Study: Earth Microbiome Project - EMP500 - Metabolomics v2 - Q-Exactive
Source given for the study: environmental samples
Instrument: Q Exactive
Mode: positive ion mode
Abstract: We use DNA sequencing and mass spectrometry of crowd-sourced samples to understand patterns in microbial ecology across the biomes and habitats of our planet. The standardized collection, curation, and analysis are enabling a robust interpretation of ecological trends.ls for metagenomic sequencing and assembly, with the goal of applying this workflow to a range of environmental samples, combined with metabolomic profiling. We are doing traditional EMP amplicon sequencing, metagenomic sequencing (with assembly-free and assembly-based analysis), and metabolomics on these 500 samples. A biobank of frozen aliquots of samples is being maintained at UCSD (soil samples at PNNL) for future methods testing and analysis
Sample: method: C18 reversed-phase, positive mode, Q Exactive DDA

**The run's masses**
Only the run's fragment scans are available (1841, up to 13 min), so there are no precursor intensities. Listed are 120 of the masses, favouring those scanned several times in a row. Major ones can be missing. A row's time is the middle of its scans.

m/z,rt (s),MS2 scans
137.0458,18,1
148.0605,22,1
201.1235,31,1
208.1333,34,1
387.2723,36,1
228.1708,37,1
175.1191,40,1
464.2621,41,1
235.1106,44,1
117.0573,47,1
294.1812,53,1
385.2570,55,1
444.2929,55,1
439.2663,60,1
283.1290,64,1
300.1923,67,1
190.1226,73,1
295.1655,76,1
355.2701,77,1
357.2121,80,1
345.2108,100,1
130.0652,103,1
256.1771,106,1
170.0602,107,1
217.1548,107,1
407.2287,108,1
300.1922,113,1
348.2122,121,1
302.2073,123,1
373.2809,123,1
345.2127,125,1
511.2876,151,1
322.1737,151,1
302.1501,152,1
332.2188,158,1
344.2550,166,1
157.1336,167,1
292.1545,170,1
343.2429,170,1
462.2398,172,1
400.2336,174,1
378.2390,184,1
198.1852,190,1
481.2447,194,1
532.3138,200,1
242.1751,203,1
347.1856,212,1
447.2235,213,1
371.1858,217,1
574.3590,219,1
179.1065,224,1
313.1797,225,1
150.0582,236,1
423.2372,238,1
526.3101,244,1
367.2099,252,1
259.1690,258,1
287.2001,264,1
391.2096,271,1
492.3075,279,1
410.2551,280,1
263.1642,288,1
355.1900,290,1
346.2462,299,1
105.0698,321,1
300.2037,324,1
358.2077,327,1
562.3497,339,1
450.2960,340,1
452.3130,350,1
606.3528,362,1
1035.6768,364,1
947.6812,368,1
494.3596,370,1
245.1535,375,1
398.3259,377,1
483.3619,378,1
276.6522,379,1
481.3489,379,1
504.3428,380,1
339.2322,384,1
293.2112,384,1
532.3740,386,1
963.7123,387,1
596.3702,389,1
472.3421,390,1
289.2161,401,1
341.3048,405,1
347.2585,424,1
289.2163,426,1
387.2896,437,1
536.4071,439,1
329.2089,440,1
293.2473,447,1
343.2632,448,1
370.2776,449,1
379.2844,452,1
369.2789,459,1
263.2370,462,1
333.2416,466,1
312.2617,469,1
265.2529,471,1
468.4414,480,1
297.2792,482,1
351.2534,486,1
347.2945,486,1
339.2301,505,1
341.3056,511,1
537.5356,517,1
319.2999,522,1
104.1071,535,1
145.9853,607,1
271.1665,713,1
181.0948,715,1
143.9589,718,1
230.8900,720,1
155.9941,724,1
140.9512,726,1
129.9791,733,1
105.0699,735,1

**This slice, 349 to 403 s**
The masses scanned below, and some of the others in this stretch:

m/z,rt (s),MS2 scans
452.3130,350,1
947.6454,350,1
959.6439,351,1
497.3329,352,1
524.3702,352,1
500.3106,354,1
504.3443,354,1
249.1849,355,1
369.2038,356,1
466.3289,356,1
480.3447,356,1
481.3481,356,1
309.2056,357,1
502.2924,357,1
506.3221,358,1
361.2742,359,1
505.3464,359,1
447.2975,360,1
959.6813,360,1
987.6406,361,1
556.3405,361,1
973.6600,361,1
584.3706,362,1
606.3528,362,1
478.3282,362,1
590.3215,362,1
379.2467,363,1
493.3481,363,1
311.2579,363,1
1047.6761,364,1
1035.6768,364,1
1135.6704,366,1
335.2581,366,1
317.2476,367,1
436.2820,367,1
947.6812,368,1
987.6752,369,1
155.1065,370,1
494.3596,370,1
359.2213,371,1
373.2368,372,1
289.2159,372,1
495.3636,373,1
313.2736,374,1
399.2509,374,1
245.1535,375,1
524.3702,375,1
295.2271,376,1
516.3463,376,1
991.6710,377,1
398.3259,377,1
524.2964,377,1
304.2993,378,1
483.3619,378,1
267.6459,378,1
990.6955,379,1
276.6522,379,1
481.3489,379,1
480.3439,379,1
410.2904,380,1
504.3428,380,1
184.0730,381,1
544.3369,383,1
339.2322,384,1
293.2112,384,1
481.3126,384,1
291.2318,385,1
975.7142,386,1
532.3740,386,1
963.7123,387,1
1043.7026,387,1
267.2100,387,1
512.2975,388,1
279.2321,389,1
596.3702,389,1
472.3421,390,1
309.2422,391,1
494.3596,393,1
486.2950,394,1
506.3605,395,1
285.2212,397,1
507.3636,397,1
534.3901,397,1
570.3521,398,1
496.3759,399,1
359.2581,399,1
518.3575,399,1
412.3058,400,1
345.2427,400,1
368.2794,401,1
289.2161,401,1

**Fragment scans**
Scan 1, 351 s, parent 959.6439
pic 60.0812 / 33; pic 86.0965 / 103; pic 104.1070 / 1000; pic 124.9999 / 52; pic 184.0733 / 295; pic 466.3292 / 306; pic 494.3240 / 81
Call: By mass alone: 104.1070 C5H14NO+, 86.0965 C5H12N+. Often a marker: 104.1070 (choline); isomers are possible.

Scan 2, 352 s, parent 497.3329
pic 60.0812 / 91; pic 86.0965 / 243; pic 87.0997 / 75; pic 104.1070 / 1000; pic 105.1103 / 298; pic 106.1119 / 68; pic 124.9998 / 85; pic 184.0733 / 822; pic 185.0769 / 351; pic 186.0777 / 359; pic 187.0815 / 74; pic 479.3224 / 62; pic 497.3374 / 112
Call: By mass alone: 104.1070 C5H14NO+, 86.0965 C5H12N+, 60.0812 C3H10N+. Often a marker: 104.1070 (choline); isomers are possible.

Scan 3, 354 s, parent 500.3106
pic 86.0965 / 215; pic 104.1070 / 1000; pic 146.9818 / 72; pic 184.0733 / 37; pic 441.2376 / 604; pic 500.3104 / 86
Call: Tentatively the lipid LPC O-16:2 (C24H48NO6P, [M+Na]+). Estimated probability 0.60.
Peak assignments: 500.3104 C24H48NNaO6P+ (precursor); 441.2376 C21H39NaO6P+ (loss of C3H9N); 146.9818 C2H5NaO4P+; 104.1070 C5H14NO+; 86.0965 C5H12N+

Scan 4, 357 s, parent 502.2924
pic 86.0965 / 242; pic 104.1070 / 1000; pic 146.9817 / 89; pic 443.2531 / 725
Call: Probably LPE 18:1, C23H46NO7P, as [M+Na]+. Estimated probability 0.80.
Peak assignments: 443.2531 C21H41NaO6P+ (loss of C2H5NO); 146.9817 C2H5NaO4P+; 104.1070 C5H14NO+; 86.0965 C5H12N+

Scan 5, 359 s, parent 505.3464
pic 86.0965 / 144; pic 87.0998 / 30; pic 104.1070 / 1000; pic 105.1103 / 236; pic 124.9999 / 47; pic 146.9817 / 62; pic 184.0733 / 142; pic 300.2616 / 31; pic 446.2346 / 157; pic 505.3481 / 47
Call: Tentatively the lipid LPC O-18:3 (C26H50NO6P, [M+H]+). What was isolated is the M+1 isotope of that ion. Estimated probability 0.51.

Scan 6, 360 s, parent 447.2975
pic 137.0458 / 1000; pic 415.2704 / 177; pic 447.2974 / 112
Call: Mass differences fit CH4O to 415.2704. By mass alone: 137.0458 C5H5N4O+.

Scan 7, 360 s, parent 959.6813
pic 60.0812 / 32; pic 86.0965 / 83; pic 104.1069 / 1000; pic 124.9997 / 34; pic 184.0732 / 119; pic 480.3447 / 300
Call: Best ion formula, uncertain: C48H101N2O12P2+. Estimated probability 0.69.
Peak assignments: 480.3447 C24H51NO6P+; 184.0732 C5H15NO4P+; 104.1069 C5H14NO+; 86.0965 C5H12N+

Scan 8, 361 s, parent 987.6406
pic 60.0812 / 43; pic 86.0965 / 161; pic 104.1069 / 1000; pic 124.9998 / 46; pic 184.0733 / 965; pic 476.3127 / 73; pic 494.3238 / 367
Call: Best ion formula, uncertain: C48H97N2O14P2+. Estimated probability 0.88.
Peak assignments: 494.3238 C24H49NO7P+; 476.3127 C24H47NO6P+; 184.0733 C5H15NO4P+; 124.9998 C2H6O4P+; 104.1069 C5H14NO+; 86.0965 C5H12N+; 60.0812 C3H10N+

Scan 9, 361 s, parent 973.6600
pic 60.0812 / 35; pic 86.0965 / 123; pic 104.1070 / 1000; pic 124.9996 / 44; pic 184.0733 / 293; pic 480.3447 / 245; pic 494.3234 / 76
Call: By mass alone: 104.1070 C5H14NO+, 86.0965 C5H12N+. Often a marker: 104.1070 (choline); isomers are possible.

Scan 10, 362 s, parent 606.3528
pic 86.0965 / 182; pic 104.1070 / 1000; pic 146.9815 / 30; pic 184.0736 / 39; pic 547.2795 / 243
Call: Tentatively the lipid LPC 23:5 (C31H54NO7P, [M+Na]+). Estimated probability 0.53.
Peak assignments: 547.2795 C28H45NaO7P+ (loss of C3H9N); 104.1070 C5H14NO+; 86.0965 C5H12N+

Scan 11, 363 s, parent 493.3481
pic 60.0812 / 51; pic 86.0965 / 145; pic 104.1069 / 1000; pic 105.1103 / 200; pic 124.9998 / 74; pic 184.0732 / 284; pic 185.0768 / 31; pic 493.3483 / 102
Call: By mass alone: 104.1069 C5H14NO+, 86.0965 C5H12N+, 60.0812 C3H10N+. Often a marker: 104.1069 (choline); isomers are possible. Formula candidates: C24H49N2O8+ 0.18.

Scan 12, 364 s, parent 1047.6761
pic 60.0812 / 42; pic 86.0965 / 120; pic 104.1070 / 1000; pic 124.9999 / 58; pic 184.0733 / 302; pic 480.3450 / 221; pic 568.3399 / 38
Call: By mass alone: 104.1070 C5H14NO+, 86.0965 C5H12N+. Often a marker: 104.1070 (choline); isomers are possible.

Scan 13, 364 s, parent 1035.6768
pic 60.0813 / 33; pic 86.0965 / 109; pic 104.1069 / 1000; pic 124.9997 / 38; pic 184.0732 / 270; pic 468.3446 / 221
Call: By mass alone: 104.1069 C5H14NO+, 86.0965 C5H12N+. Often a marker: 104.1069 (choline); isomers are possible.

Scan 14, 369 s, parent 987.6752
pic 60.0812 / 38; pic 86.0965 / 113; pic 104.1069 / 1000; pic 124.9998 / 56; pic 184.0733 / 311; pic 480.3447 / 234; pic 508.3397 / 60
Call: By mass alone: 104.1069 C5H14NO+, 86.0965 C5H12N+. Often a marker: 104.1069 (choline); isomers are possible.

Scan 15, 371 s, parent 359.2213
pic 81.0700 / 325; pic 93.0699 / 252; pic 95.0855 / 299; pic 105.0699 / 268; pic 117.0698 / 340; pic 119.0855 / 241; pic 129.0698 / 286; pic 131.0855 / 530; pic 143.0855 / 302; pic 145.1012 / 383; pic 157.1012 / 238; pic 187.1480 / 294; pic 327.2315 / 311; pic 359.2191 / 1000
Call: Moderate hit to Canrenoic acid, CC12CCC(=O)C=C1C=CC1C2CCC2(C)C1CCC2(O)CCC(=O)O; C22H30O4 as [M+H]+. The formula is firmer than the structure.
Peak assignments: 359.2191 C22H31O4+ (precursor); 157.1012 C12H13+; 145.1012 C11H13+; 143.0855 C11H11+; 131.0855 C10H11+; 129.0698 C10H9+; 119.0855 C9H11+; 117.0698 C9H9+; 105.0699 C8H9+; 95.0855 C7H11+; 93.0699 C7H9+; 81.0700 C6H9+

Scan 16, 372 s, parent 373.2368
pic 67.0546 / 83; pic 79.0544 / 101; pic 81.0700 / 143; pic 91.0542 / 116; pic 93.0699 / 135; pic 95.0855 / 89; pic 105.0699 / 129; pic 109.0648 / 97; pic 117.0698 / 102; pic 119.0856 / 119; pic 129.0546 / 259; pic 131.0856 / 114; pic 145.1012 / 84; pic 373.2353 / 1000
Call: Tentatively Prorenoate, CC12CCC(=O)C=C1C1CC1C1C2CCC2(C)C1CCC2(O)CCC(=O)O or a related isomer (C23H32O4, [M+H]+). Estimated probability 0.51.
Candidates for C23H32O4 [M+H]+, with the chance of each: Prorenoate, CC12CCC(=O)C=C1C1CC1C1C2CCC2(C)C1CCC2(O)CCC(=O)O: 42%; not listed: 58%
Peak assignments: 373.2353 C23H33O4+ (precursor); 145.1012 C11H13+; 131.0856 C10H11+; 129.0546 C6H9O3+; 119.0856 C9H11+; 117.0698 C9H9+; 109.0648 C7H9O+; 105.0699 C8H9+; 95.0855 C7H11+; 93.0699 C7H9+; 91.0542 C7H7+; 81.0700 C6H9+; 79.0544 C6H7+; 67.0546 C5H7+

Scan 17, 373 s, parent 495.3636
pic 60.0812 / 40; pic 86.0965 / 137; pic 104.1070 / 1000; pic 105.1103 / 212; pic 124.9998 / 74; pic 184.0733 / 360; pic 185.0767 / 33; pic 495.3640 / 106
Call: Probably LPC O-17:1, C25H52NO6P, as [M+H]+. What was isolated is the M+1 isotope of that ion. Estimated probability 0.83.

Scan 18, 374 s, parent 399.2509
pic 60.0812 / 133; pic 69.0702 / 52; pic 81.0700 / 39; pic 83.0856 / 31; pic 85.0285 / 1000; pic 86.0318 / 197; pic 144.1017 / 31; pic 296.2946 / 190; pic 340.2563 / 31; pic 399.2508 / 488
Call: By mass alone: 85.0285 C4H5O2+, 69.0702 C5H9+, 60.0812 C3H10N+. Often a marker: 85.0285 (the acylcarnitine marker); isomers are possible.

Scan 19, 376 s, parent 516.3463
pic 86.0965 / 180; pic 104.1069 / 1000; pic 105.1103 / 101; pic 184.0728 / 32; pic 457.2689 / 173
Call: By mass alone: 104.1069 C5H14NO+, 86.0965 C5H12N+. Often a marker: 104.1069 (choline); isomers are possible.

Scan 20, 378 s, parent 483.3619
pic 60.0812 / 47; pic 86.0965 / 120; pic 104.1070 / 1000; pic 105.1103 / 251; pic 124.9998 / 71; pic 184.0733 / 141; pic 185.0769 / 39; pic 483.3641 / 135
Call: Probably LPC O-16:0, C24H52NO6P, as [M+H]+. What was isolated is the M+1 isotope of that ion. Estimated probability 0.84.

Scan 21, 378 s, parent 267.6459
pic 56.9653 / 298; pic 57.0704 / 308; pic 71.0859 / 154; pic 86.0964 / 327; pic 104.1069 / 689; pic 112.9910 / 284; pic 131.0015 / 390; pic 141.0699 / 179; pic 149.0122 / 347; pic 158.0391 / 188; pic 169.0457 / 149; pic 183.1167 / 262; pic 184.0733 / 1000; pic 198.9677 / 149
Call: By mass alone: 57.0704 C4H9+.

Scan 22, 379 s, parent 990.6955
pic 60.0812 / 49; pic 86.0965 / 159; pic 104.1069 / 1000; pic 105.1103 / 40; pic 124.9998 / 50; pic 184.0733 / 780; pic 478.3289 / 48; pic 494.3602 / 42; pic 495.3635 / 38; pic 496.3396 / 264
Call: By mass alone: 104.1069 C5H14NO+, 86.0965 C5H12N+. Often a marker: 104.1069 (choline); isomers are possible.

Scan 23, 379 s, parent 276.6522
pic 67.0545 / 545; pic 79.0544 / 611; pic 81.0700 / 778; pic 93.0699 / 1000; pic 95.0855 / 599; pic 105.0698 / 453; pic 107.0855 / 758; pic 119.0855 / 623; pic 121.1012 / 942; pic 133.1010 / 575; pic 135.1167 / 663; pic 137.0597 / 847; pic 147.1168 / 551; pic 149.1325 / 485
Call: By mass alone: 67.0545 C5H7+.

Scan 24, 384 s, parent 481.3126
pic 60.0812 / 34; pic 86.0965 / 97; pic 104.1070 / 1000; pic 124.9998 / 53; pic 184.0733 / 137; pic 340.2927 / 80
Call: Composition C23H47NO7P+; not identified further. What was isolated is the M+1 isotope of that ion. Estimated probability 0.92.

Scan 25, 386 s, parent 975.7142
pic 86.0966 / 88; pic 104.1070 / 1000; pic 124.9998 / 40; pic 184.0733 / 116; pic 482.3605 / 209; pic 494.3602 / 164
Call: By mass alone: 104.1070 C5H14NO+, 86.0966 C5H12N+. Often a marker: 104.1070 (choline); isomers are possible.

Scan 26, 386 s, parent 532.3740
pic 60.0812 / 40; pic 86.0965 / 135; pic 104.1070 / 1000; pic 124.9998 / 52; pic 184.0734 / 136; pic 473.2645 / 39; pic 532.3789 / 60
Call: Tentatively the lipid LPC O-20:3 (C28H54NO6P, [M+H]+). Estimated probability 0.80.
Peak assignments: 532.3789 C28H55NO6P+ (precursor); 184.0734 C5H15NO4P+; 124.9998 C2H6O4P+; 104.1070 C5H14NO+; 86.0965 C5H12N+; 60.0812 C3H10N+

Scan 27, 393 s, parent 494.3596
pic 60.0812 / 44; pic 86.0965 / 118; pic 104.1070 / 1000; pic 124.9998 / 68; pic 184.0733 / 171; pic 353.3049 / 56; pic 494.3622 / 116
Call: [M+H]+ of LPC O-17:1, C25H52NO6P. Estimated probability 0.92.
Peak assignments: 494.3622 C25H53NO6P+ (precursor); 353.3049 C22H41O3+; 184.0733 C5H15NO4P+; 124.9998 C2H6O4P+; 104.1070 C5H14NO+; 86.0965 C5H12N+; 60.0812 C3H10N+

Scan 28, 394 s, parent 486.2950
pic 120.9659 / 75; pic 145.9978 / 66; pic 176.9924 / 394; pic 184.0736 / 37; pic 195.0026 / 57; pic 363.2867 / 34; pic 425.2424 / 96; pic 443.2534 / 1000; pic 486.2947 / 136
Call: [M+Na]+ of LPE O-18:2, C23H46NO6P. Estimated probability 0.90.
Peak assignments: 486.2947 C23H46NNaO6P+ (precursor); 443.2534 C21H41NaO6P+ (loss of C2H5N); 425.2424 C21H39NaO5P+ (loss of C2H7NO); 195.0026 C3H9NaO6P+; 176.9924 C3H7NaO5P+; 145.9978 C2H6NNaO3P+

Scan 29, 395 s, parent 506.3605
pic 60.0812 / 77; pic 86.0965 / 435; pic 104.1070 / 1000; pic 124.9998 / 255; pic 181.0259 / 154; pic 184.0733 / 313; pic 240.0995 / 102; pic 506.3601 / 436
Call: Ion C26H53NO6P+, likely [M+H]+ of C26H52NO6P; structure open. Estimated probability 0.94.
Peak assignments: 506.3601 C26H53NO6P+ (precursor); 240.0995 C8H19NO5P+; 184.0733 C5H15NO4P+; 181.0259 C5H10O5P+; 124.9998 C2H6O4P+; 104.1070 C5H14NO+; 86.0965 C5H12N+; 60.0812 C3H10N+

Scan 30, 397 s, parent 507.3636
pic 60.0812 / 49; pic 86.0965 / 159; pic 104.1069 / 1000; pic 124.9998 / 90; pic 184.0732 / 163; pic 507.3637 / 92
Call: Probably LPC O-18:2, C26H52NO6P, as [M+H]+. What was isolated is the M+1 isotope of that ion. Estimated probability 0.88.

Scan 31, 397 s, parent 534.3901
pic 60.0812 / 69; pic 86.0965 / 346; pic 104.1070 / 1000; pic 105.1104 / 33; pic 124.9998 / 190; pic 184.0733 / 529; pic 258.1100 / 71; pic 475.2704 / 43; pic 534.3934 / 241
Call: Ion C28H57NO6P+, likely [M+H]+ of C28H56NO6P; structure open. Estimated probability 0.93.
Peak assignments: 534.3934 C28H57NO6P+ (precursor); 258.1100 C8H21NO6P+; 184.0733 C5H15NO4P+; 124.9998 C2H6O4P+; 104.1070 C5H14NO+; 86.0965 C5H12N+; 60.0812 C3H10N+

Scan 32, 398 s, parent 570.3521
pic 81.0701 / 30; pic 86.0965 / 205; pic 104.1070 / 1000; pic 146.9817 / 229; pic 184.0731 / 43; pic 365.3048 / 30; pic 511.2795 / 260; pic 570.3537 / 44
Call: Ion C28H54NNaO7P+, likely [M+Na]+ of C28H54NO7P; structure open. Estimated probability 0.89.
Peak assignments: 570.3537 C28H54NNaO7P+ (precursor); 511.2795 C25H45NaO7P+ (loss of C3H9N); 146.9817 C2H5NaO4P+; 104.1070 C5H14NO+; 86.0965 C5H12N+

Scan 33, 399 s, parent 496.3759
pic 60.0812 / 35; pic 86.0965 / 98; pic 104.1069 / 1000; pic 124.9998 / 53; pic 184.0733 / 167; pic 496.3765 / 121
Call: Probably LPC O-17:0, C25H54NO6P, as [M+H]+. Estimated probability 0.80.
Peak assignments: 496.3765 C25H55NO6P+ (precursor); 184.0733 C5H15NO4P+; 124.9998 C2H6O4P+; 104.1069 C5H14NO+; 86.0965 C5H12N+

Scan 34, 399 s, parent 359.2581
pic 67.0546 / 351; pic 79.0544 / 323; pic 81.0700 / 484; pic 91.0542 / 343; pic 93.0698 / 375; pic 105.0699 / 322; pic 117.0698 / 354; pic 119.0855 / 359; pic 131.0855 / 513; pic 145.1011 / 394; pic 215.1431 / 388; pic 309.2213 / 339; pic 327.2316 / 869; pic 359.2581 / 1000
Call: Best ion formula, uncertain: C23H35O3+. Estimated probability 0.80.
Peak assignments: 359.2581 C23H35O3+ (precursor); 327.2316 C22H31O2+ (loss of CH4O); 309.2213 C22H29O+; 215.1431 C15H19O+ (loss of C8H16O2); 145.1011 C11H13+; 131.0855 C10H11+; 119.0855 C9H11+; 117.0698 C9H9+; 105.0699 C8H9+; 93.0698 C7H9+; 91.0542 C7H7+; 81.0700 C6H9+; 79.0544 C6H7+; 67.0546 C5H7+

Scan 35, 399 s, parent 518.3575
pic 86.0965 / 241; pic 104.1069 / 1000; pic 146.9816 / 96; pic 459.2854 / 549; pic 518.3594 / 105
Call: Elutes with scan 33, and together they fit one molecule, C25H54NO6P, as [M+H]+ there and [M+Na]+ here. Probably LPC O-17:0, C25H54NO6P, as [M+Na]+. Estimated probability 0.74.
Peak assignments: 518.3594 C25H54NNaO6P+ (precursor); 459.2854 C22H45NaO6P+ (loss of C3H9N); 146.9816 C2H5NaO4P+; 104.1069 C5H14NO+; 86.0965 C5H12N+

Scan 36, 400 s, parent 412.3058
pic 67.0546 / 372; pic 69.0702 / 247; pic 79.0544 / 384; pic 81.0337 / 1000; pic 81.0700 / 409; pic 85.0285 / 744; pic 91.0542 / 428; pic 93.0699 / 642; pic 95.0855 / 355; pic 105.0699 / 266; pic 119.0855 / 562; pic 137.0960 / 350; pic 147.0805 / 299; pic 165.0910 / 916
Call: acylcarnitine; CAR 16:2;O; C23H41NO5; [M+H]+.
Peak assignments: 165.0910 C10H13O2+; 147.0805 C10H11O+; 137.0960 C9H13O+; 119.0855 C9H11+; 105.0699 C8H9+; 95.0855 C7H11+; 93.0699 C7H9+; 91.0542 C7H7+; 85.0285 C4H5O2+; 81.0700 C6H9+; 81.0337 C5H5O+; 79.0544 C6H7+; 69.0702 C5H9+; 67.0546 C5H7+

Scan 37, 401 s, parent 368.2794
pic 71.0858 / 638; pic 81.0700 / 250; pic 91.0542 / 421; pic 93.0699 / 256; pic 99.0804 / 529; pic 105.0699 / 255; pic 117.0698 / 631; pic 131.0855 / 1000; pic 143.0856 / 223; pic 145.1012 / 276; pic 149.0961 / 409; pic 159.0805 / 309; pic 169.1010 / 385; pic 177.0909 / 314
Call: Composition C21H38NO4+; not identified further. Estimated probability 0.99.
Peak assignments: 177.0909 C11H13O2+; 169.1010 C13H13+; 159.0805 C11H11O+; 149.0961 C10H13O+; 145.1012 C11H13+; 143.0856 C11H11+; 131.0855 C10H11+; 117.0698 C9H9+; 105.0699 C8H9+; 99.0804 C6H11O+; 93.0699 C7H9+; 91.0542 C7H7+; 81.0700 C6H9+; 71.0858 C5H11+

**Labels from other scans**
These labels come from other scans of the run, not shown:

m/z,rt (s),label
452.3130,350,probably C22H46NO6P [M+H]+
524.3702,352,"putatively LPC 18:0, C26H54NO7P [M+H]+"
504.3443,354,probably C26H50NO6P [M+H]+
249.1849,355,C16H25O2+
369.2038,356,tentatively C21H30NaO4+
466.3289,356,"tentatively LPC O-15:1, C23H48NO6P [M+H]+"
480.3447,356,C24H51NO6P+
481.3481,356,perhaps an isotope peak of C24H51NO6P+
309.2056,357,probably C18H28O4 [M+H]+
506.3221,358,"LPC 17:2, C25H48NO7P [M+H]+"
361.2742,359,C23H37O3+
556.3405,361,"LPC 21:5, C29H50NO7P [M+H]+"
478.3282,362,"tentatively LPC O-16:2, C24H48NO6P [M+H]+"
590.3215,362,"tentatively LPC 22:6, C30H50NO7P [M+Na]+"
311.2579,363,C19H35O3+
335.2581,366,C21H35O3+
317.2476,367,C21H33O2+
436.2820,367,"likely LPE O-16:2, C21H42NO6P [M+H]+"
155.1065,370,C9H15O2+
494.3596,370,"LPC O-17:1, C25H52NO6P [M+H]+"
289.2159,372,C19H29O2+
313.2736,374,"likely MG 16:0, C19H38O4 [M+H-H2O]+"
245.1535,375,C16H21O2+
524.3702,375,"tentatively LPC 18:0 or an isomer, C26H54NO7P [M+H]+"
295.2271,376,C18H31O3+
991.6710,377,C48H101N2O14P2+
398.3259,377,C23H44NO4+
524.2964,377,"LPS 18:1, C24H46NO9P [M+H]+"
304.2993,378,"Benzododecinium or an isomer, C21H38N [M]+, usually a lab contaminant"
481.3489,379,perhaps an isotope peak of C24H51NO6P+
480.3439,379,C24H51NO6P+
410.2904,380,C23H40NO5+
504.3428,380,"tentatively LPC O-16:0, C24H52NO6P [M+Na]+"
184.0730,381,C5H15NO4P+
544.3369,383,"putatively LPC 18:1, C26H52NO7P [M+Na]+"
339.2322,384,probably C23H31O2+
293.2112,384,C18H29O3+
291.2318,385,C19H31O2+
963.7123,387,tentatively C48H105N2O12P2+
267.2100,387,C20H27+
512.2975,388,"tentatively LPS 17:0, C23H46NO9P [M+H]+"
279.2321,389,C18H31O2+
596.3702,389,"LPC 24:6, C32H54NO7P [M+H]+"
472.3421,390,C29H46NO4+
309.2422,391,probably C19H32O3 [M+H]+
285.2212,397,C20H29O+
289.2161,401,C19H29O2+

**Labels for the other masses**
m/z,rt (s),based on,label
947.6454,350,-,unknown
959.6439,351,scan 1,unknown
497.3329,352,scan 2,unknown
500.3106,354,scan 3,"tentatively LPC O-16:2, C24H48NO6P [M+Na]+"
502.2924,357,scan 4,"likely LPE 18:1, C23H46NO7P [M+Na]+"
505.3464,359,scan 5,perhaps an isotope peak of C26H51NO6P+
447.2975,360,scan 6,unknown
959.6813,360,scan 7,tentatively C48H101N2O12P2+
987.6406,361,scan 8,tentatively C48H97N2O14P2+
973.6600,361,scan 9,unknown
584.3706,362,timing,probably [M+H]+ of the molecule that gives 606.3528 (tentatively LPC 23:5)
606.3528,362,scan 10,"tentatively LPC 23:5, C31H54NO7P [M+Na]+"
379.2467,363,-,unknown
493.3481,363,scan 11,unknown
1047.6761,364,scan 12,unknown
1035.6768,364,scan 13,unknown
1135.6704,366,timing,probably [2M+H]+ of the molecule that gives 590.3215 (tentatively LPC 22:6)
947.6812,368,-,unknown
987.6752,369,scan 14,unknown
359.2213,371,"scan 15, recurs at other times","tentatively Canrenoic acid or an isomer, C22H30O4 [M+H]+ (perhaps background, or a peak's tail)"
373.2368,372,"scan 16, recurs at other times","tentatively Prorenoate or an isomer, C23H32O4 [M+H]+ (perhaps background, or a peak's tail)"
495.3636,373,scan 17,perhaps an isotope peak of C25H53NO6P+
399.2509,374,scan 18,unknown
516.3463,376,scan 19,unknown
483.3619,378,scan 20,perhaps an isotope peak of C24H53NO6P+
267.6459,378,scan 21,unknown
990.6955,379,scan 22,unknown
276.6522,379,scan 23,unknown
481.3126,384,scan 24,perhaps an isotope peak of C23H47NO7P+
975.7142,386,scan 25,unknown
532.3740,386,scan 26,"tentatively LPC O-20:3, C28H54NO6P [M+H]+"
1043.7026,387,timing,probably [2M+H]+ of the molecule that gives 544.3369 (putatively LPC 18:1)
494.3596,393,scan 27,"LPC O-17:1, C25H52NO6P [M+H]+"
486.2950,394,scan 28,"LPE O-18:2, C23H46NO6P [M+Na]+"
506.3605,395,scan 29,probably C26H52NO6P [M+H]+
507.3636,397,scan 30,perhaps an isotope peak of C26H53NO6P+
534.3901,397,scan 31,probably C28H56NO6P [M+H]+
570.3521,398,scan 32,probably C28H54NO7P [M+Na]+
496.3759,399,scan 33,"likely LPC O-17:0, C25H54NO6P [M+H]+"
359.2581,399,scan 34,tentatively C23H35O3+
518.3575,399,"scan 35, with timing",probably [M+Na]+ of the molecule that gives 496.3759 (likely LPC O-17:0)
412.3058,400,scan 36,"CAR 16:2;O, C23H41NO5 [M+H]+"
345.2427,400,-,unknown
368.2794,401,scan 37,C21H38NO4+

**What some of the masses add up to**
- At 362 s, 2 masses probably come from one molecule, tentatively LPC 23:5 (C31H54NO7P): 606.3528 [M+Na]+ and 584.3706 [M+H]+.
- At 362 s, 2 masses probably come from one molecule, tentatively LPC 22:6 (C30H50NO7P): 590.3215 [M+Na]+ and 1135.6704 [2M+H]+.
- At 383 s, 2 masses probably come from one molecule, putatively LPC 18:1 (C26H52NO7P): 544.3369 [M+Na]+ and 1043.7026 [2M+H]+.
- At 399 s, 2 masses probably come from one molecule, likely LPC O-17:0 (C25H54NO6P): 496.3759 [M+H]+ and 518.3575 [M+Na]+.